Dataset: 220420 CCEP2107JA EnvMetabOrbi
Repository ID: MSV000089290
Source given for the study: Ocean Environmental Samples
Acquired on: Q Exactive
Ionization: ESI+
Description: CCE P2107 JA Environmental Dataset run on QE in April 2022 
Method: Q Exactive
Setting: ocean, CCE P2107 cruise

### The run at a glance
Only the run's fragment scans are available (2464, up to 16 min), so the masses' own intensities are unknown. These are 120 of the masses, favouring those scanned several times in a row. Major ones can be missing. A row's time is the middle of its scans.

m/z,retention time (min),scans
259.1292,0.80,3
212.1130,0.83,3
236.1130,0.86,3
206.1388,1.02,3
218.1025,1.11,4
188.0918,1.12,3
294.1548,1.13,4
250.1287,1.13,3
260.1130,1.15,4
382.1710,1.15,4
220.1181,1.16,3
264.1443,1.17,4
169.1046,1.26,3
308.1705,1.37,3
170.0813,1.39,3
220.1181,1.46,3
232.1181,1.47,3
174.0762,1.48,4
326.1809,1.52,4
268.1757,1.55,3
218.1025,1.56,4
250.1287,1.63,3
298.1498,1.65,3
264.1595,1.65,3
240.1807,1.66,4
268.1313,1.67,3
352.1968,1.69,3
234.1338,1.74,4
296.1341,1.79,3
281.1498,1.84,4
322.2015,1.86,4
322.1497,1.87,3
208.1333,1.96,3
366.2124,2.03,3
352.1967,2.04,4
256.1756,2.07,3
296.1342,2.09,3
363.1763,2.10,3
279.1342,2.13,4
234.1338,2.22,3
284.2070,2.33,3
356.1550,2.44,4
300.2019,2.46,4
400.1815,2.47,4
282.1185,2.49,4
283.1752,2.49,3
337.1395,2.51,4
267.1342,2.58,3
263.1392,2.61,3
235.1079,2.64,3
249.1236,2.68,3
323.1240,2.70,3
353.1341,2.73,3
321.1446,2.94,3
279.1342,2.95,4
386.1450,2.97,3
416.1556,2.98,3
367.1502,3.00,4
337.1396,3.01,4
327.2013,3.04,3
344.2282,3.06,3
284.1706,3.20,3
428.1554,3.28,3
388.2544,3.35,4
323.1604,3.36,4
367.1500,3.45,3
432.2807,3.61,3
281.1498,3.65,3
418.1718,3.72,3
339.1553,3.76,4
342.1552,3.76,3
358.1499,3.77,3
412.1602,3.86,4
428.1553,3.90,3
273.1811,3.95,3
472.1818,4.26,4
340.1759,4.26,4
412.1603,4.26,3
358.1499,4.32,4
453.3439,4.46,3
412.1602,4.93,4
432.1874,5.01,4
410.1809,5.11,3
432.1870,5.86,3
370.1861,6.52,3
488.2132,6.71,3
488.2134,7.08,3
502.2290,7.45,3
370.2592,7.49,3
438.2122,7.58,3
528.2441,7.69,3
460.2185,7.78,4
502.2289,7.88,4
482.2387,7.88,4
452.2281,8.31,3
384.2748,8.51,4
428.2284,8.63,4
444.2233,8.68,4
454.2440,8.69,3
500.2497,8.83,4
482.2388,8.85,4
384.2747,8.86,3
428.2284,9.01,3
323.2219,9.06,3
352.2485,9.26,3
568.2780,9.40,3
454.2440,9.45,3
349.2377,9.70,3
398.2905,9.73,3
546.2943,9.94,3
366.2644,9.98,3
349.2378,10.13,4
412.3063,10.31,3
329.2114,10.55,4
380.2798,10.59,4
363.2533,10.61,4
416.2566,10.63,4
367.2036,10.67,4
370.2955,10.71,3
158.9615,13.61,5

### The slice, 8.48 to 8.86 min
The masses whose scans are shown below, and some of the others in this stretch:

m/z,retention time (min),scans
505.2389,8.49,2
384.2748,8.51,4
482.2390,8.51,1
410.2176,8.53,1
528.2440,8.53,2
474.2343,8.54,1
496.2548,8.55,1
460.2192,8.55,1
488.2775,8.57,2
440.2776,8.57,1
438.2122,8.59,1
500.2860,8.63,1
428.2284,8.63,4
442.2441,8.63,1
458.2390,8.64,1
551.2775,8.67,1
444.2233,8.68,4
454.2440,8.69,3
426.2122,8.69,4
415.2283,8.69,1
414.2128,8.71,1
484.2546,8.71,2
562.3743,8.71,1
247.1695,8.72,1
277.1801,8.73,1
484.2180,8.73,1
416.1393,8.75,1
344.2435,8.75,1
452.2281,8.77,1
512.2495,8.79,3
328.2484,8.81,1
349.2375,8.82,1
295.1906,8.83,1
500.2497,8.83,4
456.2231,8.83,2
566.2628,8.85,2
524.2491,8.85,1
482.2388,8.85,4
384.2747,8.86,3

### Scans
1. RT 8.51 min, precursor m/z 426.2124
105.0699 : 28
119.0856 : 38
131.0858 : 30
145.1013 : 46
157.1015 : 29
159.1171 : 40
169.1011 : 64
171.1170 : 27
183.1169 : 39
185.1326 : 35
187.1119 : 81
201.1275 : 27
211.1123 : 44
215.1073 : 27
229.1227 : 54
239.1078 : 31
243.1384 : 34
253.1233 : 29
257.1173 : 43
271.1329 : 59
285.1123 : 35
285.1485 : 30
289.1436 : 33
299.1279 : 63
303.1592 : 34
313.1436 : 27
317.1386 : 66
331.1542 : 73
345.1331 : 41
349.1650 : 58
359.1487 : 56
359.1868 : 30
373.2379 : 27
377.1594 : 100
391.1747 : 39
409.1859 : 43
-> C21H32NO8+; most likely C21H28O8 as [M+NH4]+. No structure assigned.
Peak assignments:
  409.1859 = C21H29O8+ loss of NH3
  391.1747 = C21H27O7+ loss of H2O + NH3
  377.1594 = C20H25O7+
  359.1487 = C20H23O6+
  349.1650 = C19H25O6+ loss of C2H7NO2
  345.1331 = C19H21O6+
  331.1542 = C19H23O5+
  317.1386 = C18H21O5+
  313.1436 = C19H21O4+
  303.1592 = C18H23O4+ loss of C3H9NO4
  299.1279 = C18H19O4+
  289.1436 = C17H21O4+ loss of C4H11NO4
  285.1485 = C18H21O3+
  243.1384 = C16H19O2+ loss of C5H13NO6
  229.1227 = C15H17O2+ loss of C6H15NO6
  215.1073 = C14H15O2+
  211.1123 = C15H15O+
  201.1275 = C14H17O+
  187.1119 = C13H15O+
  185.1326 = C14H17+
  183.1169 = C14H15+
  171.1170 = C13H15+
  169.1011 = C13H13+
  159.1171 = C12H15+
  157.1015 = C12H13+
  145.1013 = C11H13+
  131.0858 = C10H11+
  119.0856 = C9H11+
  105.0699 = C8H9+

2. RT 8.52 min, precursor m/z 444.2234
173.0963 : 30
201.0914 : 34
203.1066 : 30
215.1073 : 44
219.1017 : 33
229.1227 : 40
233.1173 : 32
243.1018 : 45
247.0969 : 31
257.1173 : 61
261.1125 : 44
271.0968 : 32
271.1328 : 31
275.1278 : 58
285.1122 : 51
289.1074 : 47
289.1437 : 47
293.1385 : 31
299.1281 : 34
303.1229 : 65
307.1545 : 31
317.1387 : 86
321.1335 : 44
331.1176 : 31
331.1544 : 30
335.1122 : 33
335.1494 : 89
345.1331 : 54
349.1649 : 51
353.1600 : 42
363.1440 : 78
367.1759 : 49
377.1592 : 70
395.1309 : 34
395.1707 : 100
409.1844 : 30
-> C21H34NO9+; most likely C21H30O9 as [M+NH4]+. No structure assigned.
Peak assignments:
  395.1707 = C20H27O8+
  377.1592 = C20H25O7+
  367.1759 = C19H27O7+ loss of C2H7NO2
  363.1440 = C19H23O7+
  353.1600 = C18H25O7+ loss of C3H9NO2
  349.1649 = C19H25O6+
  345.1331 = C19H21O6+
  335.1494 = C18H23O6+
  331.1544 = C19H23O5+
  331.1176 = C18H19O6+
  317.1387 = C18H21O5+
  307.1545 = C17H23O5+ loss of C4H11NO4
  299.1281 = C18H19O4+
  293.1385 = C16H21O5+ loss of C5H13NO4
  243.1018 = C15H15O3+
  233.1173 = C14H17O3+
  229.1227 = C15H17O2+
  219.1017 = C13H15O3+
  215.1073 = C14H15O2+
  203.1066 = C13H15O2+
  201.0914 = C13H13O2+
  173.0963 = C12H13O+

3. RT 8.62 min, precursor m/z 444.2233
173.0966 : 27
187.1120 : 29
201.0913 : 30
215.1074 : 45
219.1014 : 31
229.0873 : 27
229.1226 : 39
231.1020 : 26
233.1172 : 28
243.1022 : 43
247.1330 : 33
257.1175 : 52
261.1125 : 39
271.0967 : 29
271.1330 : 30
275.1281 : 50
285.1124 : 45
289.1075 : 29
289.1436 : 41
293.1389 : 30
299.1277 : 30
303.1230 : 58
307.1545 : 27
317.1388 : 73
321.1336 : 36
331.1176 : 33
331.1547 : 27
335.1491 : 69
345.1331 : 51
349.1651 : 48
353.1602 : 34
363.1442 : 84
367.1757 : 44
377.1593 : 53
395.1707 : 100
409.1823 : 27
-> C21H34NO9+; most likely C21H30O9 as [M+NH4]+. No structure assigned.
Peak assignments:
  395.1707 = C20H27O8+
  377.1593 = C20H25O7+
  367.1757 = C19H27O7+ loss of C2H7NO2
  363.1442 = C19H23O7+
  353.1602 = C18H25O7+ loss of C3H9NO2
  349.1651 = C19H25O6+
  345.1331 = C19H21O6+
  335.1491 = C18H23O6+
  331.1547 = C19H23O5+
  331.1176 = C18H19O6+
  317.1388 = C18H21O5+
  307.1545 = C17H23O5+ loss of C4H11NO4
  299.1277 = C18H19O4+
  293.1389 = C16H21O5+ loss of C5H13NO4
  247.1330 = C15H19O3+ loss of C6H15NO6
  243.1022 = C15H15O3+
  233.1172 = C14H17O3+
  231.1020 = C14H15O3+
  229.1226 = C15H17O2+
  219.1014 = C13H15O3+
  215.1074 = C14H15O2+
  201.0913 = C13H13O2+
  187.1120 = C13H15O+
  173.0966 = C12H13O+

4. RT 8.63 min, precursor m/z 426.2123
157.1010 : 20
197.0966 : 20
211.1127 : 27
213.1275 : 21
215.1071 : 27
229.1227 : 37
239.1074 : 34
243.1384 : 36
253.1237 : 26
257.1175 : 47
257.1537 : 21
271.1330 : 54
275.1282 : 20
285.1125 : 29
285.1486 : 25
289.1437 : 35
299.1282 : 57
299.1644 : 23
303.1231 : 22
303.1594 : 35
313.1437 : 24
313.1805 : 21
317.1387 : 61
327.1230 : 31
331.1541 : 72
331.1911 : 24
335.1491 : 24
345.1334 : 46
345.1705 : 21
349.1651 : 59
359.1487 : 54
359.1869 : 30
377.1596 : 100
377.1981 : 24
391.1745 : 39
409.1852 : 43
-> C21H32NO8+; most likely C21H28O8 as [M+NH4]+. No structure assigned.
Peak assignments:
  409.1852 = C21H29O8+ loss of NH3
  391.1745 = C21H27O7+ loss of H2O + NH3
  377.1596 = C20H25O7+
  359.1487 = C20H23O6+
  349.1651 = C19H25O6+ loss of C2H7NO2
  345.1705 = C20H25O5+
  345.1334 = C19H21O6+
  335.1491 = C18H23O6+ loss of C3H9NO2
  331.1911 = C20H27O4+ loss of CH5NO4
  331.1541 = C19H23O5+
  327.1230 = C19H19O5+
  317.1387 = C18H21O5+
  313.1805 = C20H25O3+
  313.1437 = C19H21O4+
  303.1594 = C18H23O4+ loss of C3H9NO4
  299.1644 = C19H23O3+
  299.1282 = C18H19O4+
  289.1437 = C17H21O4+ loss of C4H11NO4
  285.1486 = C18H21O3+
  275.1282 = C16H19O4+ loss of C5H13NO4
  257.1537 = C17H21O2+ loss of C4H11NO6
  243.1384 = C16H19O2+ loss of C5H13NO6
  229.1227 = C15H17O2+ loss of C6H15NO6
  215.1071 = C14H15O2+
  213.1275 = C15H17O+
  211.1127 = C15H15O+
  197.0966 = C14H13O+
  157.1010 = C12H13+

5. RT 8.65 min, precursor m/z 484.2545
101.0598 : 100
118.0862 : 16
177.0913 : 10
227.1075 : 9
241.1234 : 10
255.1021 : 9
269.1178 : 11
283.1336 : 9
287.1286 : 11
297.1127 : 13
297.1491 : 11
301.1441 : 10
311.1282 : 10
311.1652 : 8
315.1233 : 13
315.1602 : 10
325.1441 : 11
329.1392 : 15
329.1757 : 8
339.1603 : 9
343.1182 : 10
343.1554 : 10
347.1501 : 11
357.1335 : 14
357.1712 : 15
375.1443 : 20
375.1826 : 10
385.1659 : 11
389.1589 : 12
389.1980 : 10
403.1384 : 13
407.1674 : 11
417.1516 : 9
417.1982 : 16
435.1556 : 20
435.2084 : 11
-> Tentative composition C24H38NO9+. This ion alone may not settle the call.

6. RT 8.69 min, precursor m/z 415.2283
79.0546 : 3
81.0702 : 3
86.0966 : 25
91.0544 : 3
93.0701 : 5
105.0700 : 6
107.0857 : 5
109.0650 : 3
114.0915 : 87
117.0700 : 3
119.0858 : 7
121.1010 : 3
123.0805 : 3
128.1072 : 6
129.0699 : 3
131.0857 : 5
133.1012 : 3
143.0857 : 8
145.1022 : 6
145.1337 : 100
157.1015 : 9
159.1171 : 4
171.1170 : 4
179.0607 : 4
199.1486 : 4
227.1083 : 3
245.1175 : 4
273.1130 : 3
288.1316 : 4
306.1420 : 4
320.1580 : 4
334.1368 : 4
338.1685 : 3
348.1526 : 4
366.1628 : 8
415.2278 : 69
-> Fragments with one fitting formula: 157.1015 C12H13+, 145.1337 C7H17N2O+, 143.0857 C11H11+, 128.1072 C7H14NO+, 119.0858 C9H11+, 114.0915 C6H12NO+, 105.0700 C8H9+, 86.0966 C5H12N+. Often a marker: 86.0966 (leucine or isoleucine immonium); isomers are possible. Formula: undetermined. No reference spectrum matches.

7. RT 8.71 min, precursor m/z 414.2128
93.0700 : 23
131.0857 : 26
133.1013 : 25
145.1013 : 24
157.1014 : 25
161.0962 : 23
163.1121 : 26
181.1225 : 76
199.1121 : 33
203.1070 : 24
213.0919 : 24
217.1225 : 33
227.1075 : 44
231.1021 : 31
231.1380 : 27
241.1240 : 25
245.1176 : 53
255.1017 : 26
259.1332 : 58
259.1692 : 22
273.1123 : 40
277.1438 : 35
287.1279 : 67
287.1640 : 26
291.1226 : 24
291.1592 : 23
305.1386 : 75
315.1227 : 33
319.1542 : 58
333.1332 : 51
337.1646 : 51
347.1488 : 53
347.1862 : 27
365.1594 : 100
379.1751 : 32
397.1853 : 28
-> C20H32NO8+; most likely C20H28O8 as [M+NH4]+. No structure assigned.
Peak assignments:
  397.1853 = C20H29O8+ loss of NH3
  379.1751 = C20H27O7+ loss of H2O + NH3
  365.1594 = C19H25O7+
  347.1488 = C19H23O6+
  337.1646 = C18H25O6+ loss of C2H7NO2
  333.1332 = C18H21O6+
  319.1542 = C18H23O5+
  315.1227 = C18H19O5+
  305.1386 = C17H21O5+
  291.1592 = C17H23O4+ loss of C3H9NO4
  287.1640 = C18H23O3+
  287.1279 = C17H19O4+
  277.1438 = C16H21O4+ loss of C4H11NO4
  259.1692 = C17H23O2+ loss of C3H9NO6
  231.1380 = C15H19O2+ loss of C5H13NO6
  227.1075 = C15H15O2+
  217.1225 = C14H17O2+ loss of C6H15NO6
  213.0919 = C14H13O2+
  203.1070 = C13H15O2+
  199.1121 = C14H15O+
  181.1225 = C11H17O2+
  163.1121 = C11H15O+
  161.0962 = C11H13O+
  157.1014 = C12H13+
  145.1013 = C11H13+
  133.1013 = C10H13+
  131.0857 = C10H11+
  93.0700 = C7H9+

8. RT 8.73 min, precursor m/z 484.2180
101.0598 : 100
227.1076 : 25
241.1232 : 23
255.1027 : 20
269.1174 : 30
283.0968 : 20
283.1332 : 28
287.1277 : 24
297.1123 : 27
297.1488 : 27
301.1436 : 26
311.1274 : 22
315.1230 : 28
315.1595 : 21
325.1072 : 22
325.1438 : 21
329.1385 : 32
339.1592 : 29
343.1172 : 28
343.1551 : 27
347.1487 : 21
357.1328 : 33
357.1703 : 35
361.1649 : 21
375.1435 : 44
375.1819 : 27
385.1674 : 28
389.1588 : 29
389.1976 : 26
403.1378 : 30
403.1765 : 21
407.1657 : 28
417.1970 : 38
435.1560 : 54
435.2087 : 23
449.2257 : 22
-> Tentative composition C23H34NO10+. This spectrum alone may not be enough to confirm it.
Peak assignments:
  403.1765 = C22H27O7+
  389.1588 = C21H25O7+
  375.1435 = C20H23O7+
  361.1649 = C20H25O6+ loss of C3H9NO4
  357.1703 = C21H25O5+
  357.1328 = C20H21O6+
  347.1487 = C19H23O6+ loss of C4H11NO4
  343.1551 = C20H23O5+
  339.1592 = C21H23O4+
  325.1438 = C20H21O4+
  315.1595 = C19H23O4+ loss of C4H11NO6
  301.1436 = C18H21O4+ loss of C5H13NO6
  287.1277 = C17H19O4+ loss of C6H15NO6
  255.1027 = C16H15O3+
  241.1232 = C16H17O2+
  227.1076 = C15H15O2+
  101.0598 = C5H9O2+

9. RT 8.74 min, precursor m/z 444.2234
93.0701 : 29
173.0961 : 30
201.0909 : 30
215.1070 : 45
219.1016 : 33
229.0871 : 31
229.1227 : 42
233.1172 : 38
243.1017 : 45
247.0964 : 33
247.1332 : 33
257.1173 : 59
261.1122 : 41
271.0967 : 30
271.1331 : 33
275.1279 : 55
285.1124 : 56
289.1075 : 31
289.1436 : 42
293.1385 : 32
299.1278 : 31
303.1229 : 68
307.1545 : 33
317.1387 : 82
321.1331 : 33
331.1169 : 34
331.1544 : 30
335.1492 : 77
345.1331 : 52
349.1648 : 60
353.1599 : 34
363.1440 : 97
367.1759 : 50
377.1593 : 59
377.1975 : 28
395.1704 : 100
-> C21H34NO9+; most likely C21H30O9 as [M+NH4]+. No structure assigned.
Peak assignments:
  395.1704 = C20H27O8+
  377.1593 = C20H25O7+
  367.1759 = C19H27O7+ loss of C2H7NO2
  363.1440 = C19H23O7+
  353.1599 = C18H25O7+ loss of C3H9NO2
  349.1648 = C19H25O6+
  345.1331 = C19H21O6+
  335.1492 = C18H23O6+
  331.1544 = C19H23O5+
  317.1387 = C18H21O5+
  307.1545 = C17H23O5+ loss of C4H11NO4
  299.1278 = C18H19O4+
  293.1385 = C16H21O5+ loss of C5H13NO4
  247.1332 = C15H19O3+ loss of C6H15NO6
  243.1017 = C15H15O3+
  233.1172 = C14H17O3+
  229.1227 = C15H17O2+
  229.0871 = C14H13O3+
  219.1016 = C13H15O3+
  215.1070 = C14H15O2+
  201.0909 = C13H13O2+
  173.0961 = C12H13O+
  93.0701 = C7H9+

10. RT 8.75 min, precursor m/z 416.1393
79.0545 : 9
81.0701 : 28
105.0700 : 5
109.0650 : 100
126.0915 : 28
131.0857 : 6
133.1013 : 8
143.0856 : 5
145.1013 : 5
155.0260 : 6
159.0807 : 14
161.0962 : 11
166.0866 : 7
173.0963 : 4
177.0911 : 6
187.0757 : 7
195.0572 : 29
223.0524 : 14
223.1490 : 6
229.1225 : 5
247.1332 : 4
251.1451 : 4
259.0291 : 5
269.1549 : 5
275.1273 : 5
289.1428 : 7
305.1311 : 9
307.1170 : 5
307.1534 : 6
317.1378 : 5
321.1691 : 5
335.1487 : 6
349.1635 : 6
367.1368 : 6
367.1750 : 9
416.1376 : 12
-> Tentative composition C20H28Cl2NO4+.
Peak assignments:
  416.1376 = C20H28Cl2NO4+ precursor
  305.1311 = C18H22ClO2+ loss of C2H6ClNO2
  289.1428 = C17H21O4+ loss of C3H7Cl2N
  275.1273 = C16H19O4+ loss of C4H9Cl2N
  269.1549 = C18H21O2+
  259.0291 = C12H13Cl2O2+ loss of C8H15NO2
  247.1332 = C15H19O3+ loss of C5H9Cl2NO
  229.1225 = C15H17O2+ loss of C5H11Cl2NO2
  223.1490 = C17H19+
  223.0524 = C12H12ClO2+ loss of C8H16ClNO2
  195.0572 = C11H12ClO+
  187.0757 = C12H11O2+
  177.0911 = C11H13O2+
  173.0963 = C12H13O+
  166.0866 = C9H12NO2+
  161.0962 = C11H13O+
  159.0807 = C11H11O+
  155.0260 = C8H8ClO+
  145.1013 = C11H13+
  143.0856 = C11H11+
  133.1013 = C10H13+
  131.0857 = C10H11+
  126.0915 = C7H12NO+
  109.0650 = C7H9O+
  105.0700 = C8H9+
  81.0701 = C6H9+
  79.0545 = C6H7+

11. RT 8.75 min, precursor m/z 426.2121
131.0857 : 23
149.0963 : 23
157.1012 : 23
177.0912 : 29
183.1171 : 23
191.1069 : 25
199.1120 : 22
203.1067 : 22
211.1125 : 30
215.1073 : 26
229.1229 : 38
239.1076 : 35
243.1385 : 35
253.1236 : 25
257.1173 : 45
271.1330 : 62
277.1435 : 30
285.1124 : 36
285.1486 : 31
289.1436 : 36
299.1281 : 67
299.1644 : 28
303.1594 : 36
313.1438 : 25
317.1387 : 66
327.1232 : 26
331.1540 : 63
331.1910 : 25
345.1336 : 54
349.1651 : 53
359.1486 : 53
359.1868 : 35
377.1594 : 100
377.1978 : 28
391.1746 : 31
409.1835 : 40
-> C21H32NO8+; most likely C21H28O8 as [M+NH4]+. No structure assigned.
Peak assignments:
  391.1746 = C21H27O7+ loss of H2O + NH3
  377.1594 = C20H25O7+
  359.1486 = C20H23O6+
  349.1651 = C19H25O6+ loss of C2H7NO2
  345.1336 = C19H21O6+
  331.1910 = C20H27O4+ loss of CH5NO4
  331.1540 = C19H23O5+
  327.1232 = C19H19O5+
  317.1387 = C18H21O5+
  313.1438 = C19H21O4+
  303.1594 = C18H23O4+ loss of C3H9NO4
  299.1644 = C19H23O3+
  299.1281 = C18H19O4+
  289.1436 = C17H21O4+ loss of C4H11NO4
  285.1486 = C18H21O3+
  277.1435 = C16H21O4+ loss of C5H11NO4
  243.1385 = C16H19O2+ loss of C5H13NO6
  229.1229 = C15H17O2+ loss of C6H15NO6
  215.1073 = C14H15O2+
  211.1125 = C15H15O+
  203.1067 = C13H15O2+
  199.1120 = C14H15O+
  191.1069 = C12H15O2+
  183.1171 = C14H15+
  177.0912 = C11H13O2+
  157.1012 = C12H13+
  149.0963 = C10H13O+
  131.0857 = C10H11+

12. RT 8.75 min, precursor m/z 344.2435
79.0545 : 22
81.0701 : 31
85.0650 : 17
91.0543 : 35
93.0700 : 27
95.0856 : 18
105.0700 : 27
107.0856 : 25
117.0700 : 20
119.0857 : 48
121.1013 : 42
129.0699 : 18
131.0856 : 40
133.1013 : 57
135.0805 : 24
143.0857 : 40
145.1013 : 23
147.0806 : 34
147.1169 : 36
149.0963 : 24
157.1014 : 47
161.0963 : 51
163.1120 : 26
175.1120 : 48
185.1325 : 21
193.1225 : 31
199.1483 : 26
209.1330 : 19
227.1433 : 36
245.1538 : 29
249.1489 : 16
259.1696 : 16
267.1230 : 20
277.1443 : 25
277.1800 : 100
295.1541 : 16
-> C18H34NO5+; most likely C18H30O5 as [M+NH4]+. No structure assigned. A better scan would help confirm this.
Peak assignments:
  277.1800 = C17H25O3+
  259.1696 = C17H23O2+
  249.1489 = C15H21O3+
  245.1538 = C16H21O2+
  227.1433 = C16H19O+
  199.1483 = C15H19+
  185.1325 = C14H17+
  175.1120 = C12H15O+
  163.1120 = C11H15O+
  161.0963 = C11H13O+
  157.1014 = C12H13+
  149.0963 = C10H13O+
  147.1169 = C11H15+
  147.0806 = C10H11O+
  145.1013 = C11H13+
  143.0857 = C11H11+
  135.0805 = C9H11O+
  133.1013 = C10H13+
  131.0856 = C10H11+
  129.0699 = C10H9+
  121.1013 = C9H13+
  119.0857 = C9H11+
  117.0700 = C9H9+
  107.0856 = C8H11+
  105.0700 = C8H9+
  95.0856 = C7H11+
  93.0700 = C7H9+
  91.0543 = C7H7+
  85.0650 = C5H9O+
  81.0701 = C6H9+
  79.0545 = C6H7+

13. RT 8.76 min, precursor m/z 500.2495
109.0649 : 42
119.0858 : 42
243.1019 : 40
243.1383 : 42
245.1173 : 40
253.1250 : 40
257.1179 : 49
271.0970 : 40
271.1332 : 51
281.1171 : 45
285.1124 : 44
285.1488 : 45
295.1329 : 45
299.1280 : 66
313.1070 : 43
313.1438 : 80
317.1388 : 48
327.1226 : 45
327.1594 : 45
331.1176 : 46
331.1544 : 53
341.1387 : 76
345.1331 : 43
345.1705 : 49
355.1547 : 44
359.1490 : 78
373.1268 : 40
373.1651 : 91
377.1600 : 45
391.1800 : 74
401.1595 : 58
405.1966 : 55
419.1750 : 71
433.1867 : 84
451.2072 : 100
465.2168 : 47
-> Tentative composition C24H38NO10+. Some main peaks are unassigned, so the spectrum may be mixed.

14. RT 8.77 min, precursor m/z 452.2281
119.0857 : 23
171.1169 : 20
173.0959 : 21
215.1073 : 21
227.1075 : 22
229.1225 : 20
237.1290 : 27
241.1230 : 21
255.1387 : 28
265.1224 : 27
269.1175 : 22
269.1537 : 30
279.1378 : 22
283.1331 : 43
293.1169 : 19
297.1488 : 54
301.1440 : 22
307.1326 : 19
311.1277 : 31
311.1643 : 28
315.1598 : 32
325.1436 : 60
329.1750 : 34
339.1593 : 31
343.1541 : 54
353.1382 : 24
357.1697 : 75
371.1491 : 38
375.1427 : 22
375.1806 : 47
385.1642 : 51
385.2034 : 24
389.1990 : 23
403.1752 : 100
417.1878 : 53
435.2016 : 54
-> C23H34NO8+; most likely C23H30O8 as [M+NH4]+. No structure assigned.
Peak assignments:
  435.2016 = C23H31O8+ loss of NH3
  403.1752 = C22H27O7+
  385.1642 = C22H25O6+
  375.1806 = C21H27O6+ loss of C2H7NO2
  371.1491 = C21H23O6+
  357.1697 = C21H25O5+
  353.1382 = C21H21O5+
  343.1541 = C20H23O5+
  339.1593 = C21H23O4+
  329.1750 = C20H25O4+ loss of C3H9NO4
  325.1436 = C20H21O4+
  315.1598 = C19H23O4+ loss of C4H11NO4
  311.1643 = C20H23O3+
  307.1326 = C20H19O3+
  301.1440 = C18H21O4+ loss of C5H13NO4
  269.1537 = C18H21O2+ loss of C5H13NO6
  255.1387 = C17H19O2+ loss of C6H15NO6
  241.1230 = C16H17O2+
  229.1225 = C15H17O2+
  227.1075 = C15H15O2+
  215.1073 = C14H15O2+
  173.0959 = C12H13O+
  171.1169 = C13H15+
  119.0857 = C9H11+

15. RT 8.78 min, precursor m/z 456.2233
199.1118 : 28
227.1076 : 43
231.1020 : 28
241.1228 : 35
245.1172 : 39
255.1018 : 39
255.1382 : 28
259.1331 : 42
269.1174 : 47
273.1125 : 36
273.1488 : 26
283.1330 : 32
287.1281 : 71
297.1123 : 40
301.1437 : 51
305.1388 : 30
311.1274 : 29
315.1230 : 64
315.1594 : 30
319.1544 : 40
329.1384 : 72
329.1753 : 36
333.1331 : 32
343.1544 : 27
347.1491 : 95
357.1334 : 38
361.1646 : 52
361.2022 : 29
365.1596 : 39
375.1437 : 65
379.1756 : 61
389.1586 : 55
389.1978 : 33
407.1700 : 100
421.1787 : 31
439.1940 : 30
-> C22H34NO9+; most likely C22H30O9 as [M+NH4]+. No structure assigned.
Peak assignments:
  407.1700 = C21H27O8+
  379.1756 = C20H27O7+ loss of C2H7NO2
  375.1437 = C20H23O7+
  365.1596 = C19H25O7+ loss of C3H9NO2
  361.2022 = C21H29O5+ loss of CH5NO4
  361.1646 = C20H25O6+
  357.1334 = C20H21O6+
  347.1491 = C19H23O6+
  343.1544 = C20H23O5+
  329.1753 = C20H25O4+
  329.1384 = C19H21O5+
  319.1544 = C18H23O5+ loss of C4H11NO4
  315.1594 = C19H23O4+
  311.1274 = C19H19O4+
  305.1388 = C17H21O5+ loss of C5H13NO4
  273.1488 = C17H21O3+ loss of C5H13NO6
  259.1331 = C16H19O3+ loss of C6H15NO6
  245.1172 = C15H17O3+
  241.1228 = C16H17O2+
  231.1020 = C14H15O3+
  227.1076 = C15H15O2+
  199.1118 = C14H15O+

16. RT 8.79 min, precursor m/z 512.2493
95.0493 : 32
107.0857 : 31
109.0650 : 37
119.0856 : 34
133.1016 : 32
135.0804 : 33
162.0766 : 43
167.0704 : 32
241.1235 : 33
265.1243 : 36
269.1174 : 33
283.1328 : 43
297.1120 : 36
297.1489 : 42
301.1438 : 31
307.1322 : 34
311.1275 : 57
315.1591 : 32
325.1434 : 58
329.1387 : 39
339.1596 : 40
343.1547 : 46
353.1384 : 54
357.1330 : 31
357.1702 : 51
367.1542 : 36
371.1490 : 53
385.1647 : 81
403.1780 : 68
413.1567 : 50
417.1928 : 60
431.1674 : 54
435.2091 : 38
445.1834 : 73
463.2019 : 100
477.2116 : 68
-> Tentative composition C25H38NO10+.

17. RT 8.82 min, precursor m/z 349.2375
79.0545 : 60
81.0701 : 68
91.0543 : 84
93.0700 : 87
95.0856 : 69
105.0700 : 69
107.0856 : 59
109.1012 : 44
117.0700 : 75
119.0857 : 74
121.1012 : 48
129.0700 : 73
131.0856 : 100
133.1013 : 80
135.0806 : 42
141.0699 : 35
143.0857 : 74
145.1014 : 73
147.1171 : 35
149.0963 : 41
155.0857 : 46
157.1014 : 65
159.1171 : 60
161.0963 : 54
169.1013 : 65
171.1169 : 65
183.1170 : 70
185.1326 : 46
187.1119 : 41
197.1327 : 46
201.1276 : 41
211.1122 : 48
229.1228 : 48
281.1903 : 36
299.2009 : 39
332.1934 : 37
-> C21H33O4+; most likely C21H32O4 as [M+H]+. No structure assigned.
Peak assignments:
  299.2009 = C20H27O2+
  281.1903 = C20H25O+
  201.1276 = C14H17O+ loss of C7H16O3
  187.1119 = C13H15O+ loss of C8H18O3
  185.1326 = C14H17+ loss of C7H16O4
  183.1170 = C14H15+
  171.1169 = C13H15+ loss of C8H18O4
  169.1013 = C13H13+
  161.0963 = C11H13O+ loss of C10H20O3
  159.1171 = C12H15+ loss of C9H18O4
  157.1014 = C12H13+ loss of C9H20O4
  155.0857 = C12H11+
  149.0963 = C10H13O+
  147.1171 = C11H15+
  145.1014 = C11H13+
  143.0857 = C11H11+
  141.0699 = C11H9+
  135.0806 = C9H11O+
  133.1013 = C10H13+
  131.0856 = C10H11+
  129.0700 = C10H9+
  121.1012 = C9H13+
  119.0857 = C9H11+
  117.0700 = C9H9+
  109.1012 = C8H13+
  107.0856 = C8H11+
  105.0700 = C8H9+
  95.0856 = C7H11+
  93.0700 = C7H9+
  91.0543 = C7H7+
  81.0701 = C6H9+
  79.0545 = C6H7+

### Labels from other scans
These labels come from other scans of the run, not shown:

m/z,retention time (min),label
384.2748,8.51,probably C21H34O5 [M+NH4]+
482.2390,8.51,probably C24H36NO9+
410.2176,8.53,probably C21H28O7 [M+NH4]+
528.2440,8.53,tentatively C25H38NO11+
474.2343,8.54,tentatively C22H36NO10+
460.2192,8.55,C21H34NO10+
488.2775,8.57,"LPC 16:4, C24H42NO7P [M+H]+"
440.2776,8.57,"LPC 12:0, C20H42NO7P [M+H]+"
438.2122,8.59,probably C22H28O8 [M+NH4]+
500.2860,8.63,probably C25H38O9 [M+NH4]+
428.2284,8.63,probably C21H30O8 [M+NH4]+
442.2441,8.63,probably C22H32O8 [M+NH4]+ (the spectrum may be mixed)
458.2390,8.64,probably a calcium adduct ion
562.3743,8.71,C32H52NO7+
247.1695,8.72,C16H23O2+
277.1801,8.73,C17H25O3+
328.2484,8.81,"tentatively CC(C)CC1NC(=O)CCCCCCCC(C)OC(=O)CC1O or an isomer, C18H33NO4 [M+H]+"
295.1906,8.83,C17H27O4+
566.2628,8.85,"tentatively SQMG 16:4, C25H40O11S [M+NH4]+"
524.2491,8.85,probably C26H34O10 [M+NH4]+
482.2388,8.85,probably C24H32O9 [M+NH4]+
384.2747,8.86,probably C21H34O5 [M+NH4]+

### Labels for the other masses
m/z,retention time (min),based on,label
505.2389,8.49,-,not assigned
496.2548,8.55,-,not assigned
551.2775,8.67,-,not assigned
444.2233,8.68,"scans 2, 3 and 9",probably C21H30O9 [M+NH4]+
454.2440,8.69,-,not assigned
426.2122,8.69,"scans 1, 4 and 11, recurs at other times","probably C21H28O8 [M+NH4]+ (perhaps background, or a peak's tail)"
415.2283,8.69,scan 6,not assigned
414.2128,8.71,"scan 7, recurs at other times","probably C20H28O8 [M+NH4]+ (perhaps background, or a peak's tail)"
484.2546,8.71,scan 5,tentatively C24H38NO9+
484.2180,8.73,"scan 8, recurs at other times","tentatively C23H34NO10+ (perhaps background, or a peak's tail)"
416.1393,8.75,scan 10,tentatively C20H28Cl2NO4+
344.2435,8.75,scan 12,probably C18H30O5 [M+NH4]+
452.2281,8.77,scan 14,probably C23H30O8 [M+NH4]+
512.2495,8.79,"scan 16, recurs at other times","tentatively C25H38NO10+ (perhaps background, or a peak's tail)"
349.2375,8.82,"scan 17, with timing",probably [M+H-H2O]+ of the molecule that gives 384.2747 (C21H34O5)
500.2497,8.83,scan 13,tentatively C24H38NO10+ (the spectrum may be mixed)
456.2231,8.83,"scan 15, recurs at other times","probably C22H30O9 [M+NH4]+ (perhaps background, or a peak's tail)"

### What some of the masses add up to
- At 8.86 min, 2 masses probably come from one molecule, C21H34O5: 384.2747 [M+NH4]+ and 349.2375 [M+H-H2O]+.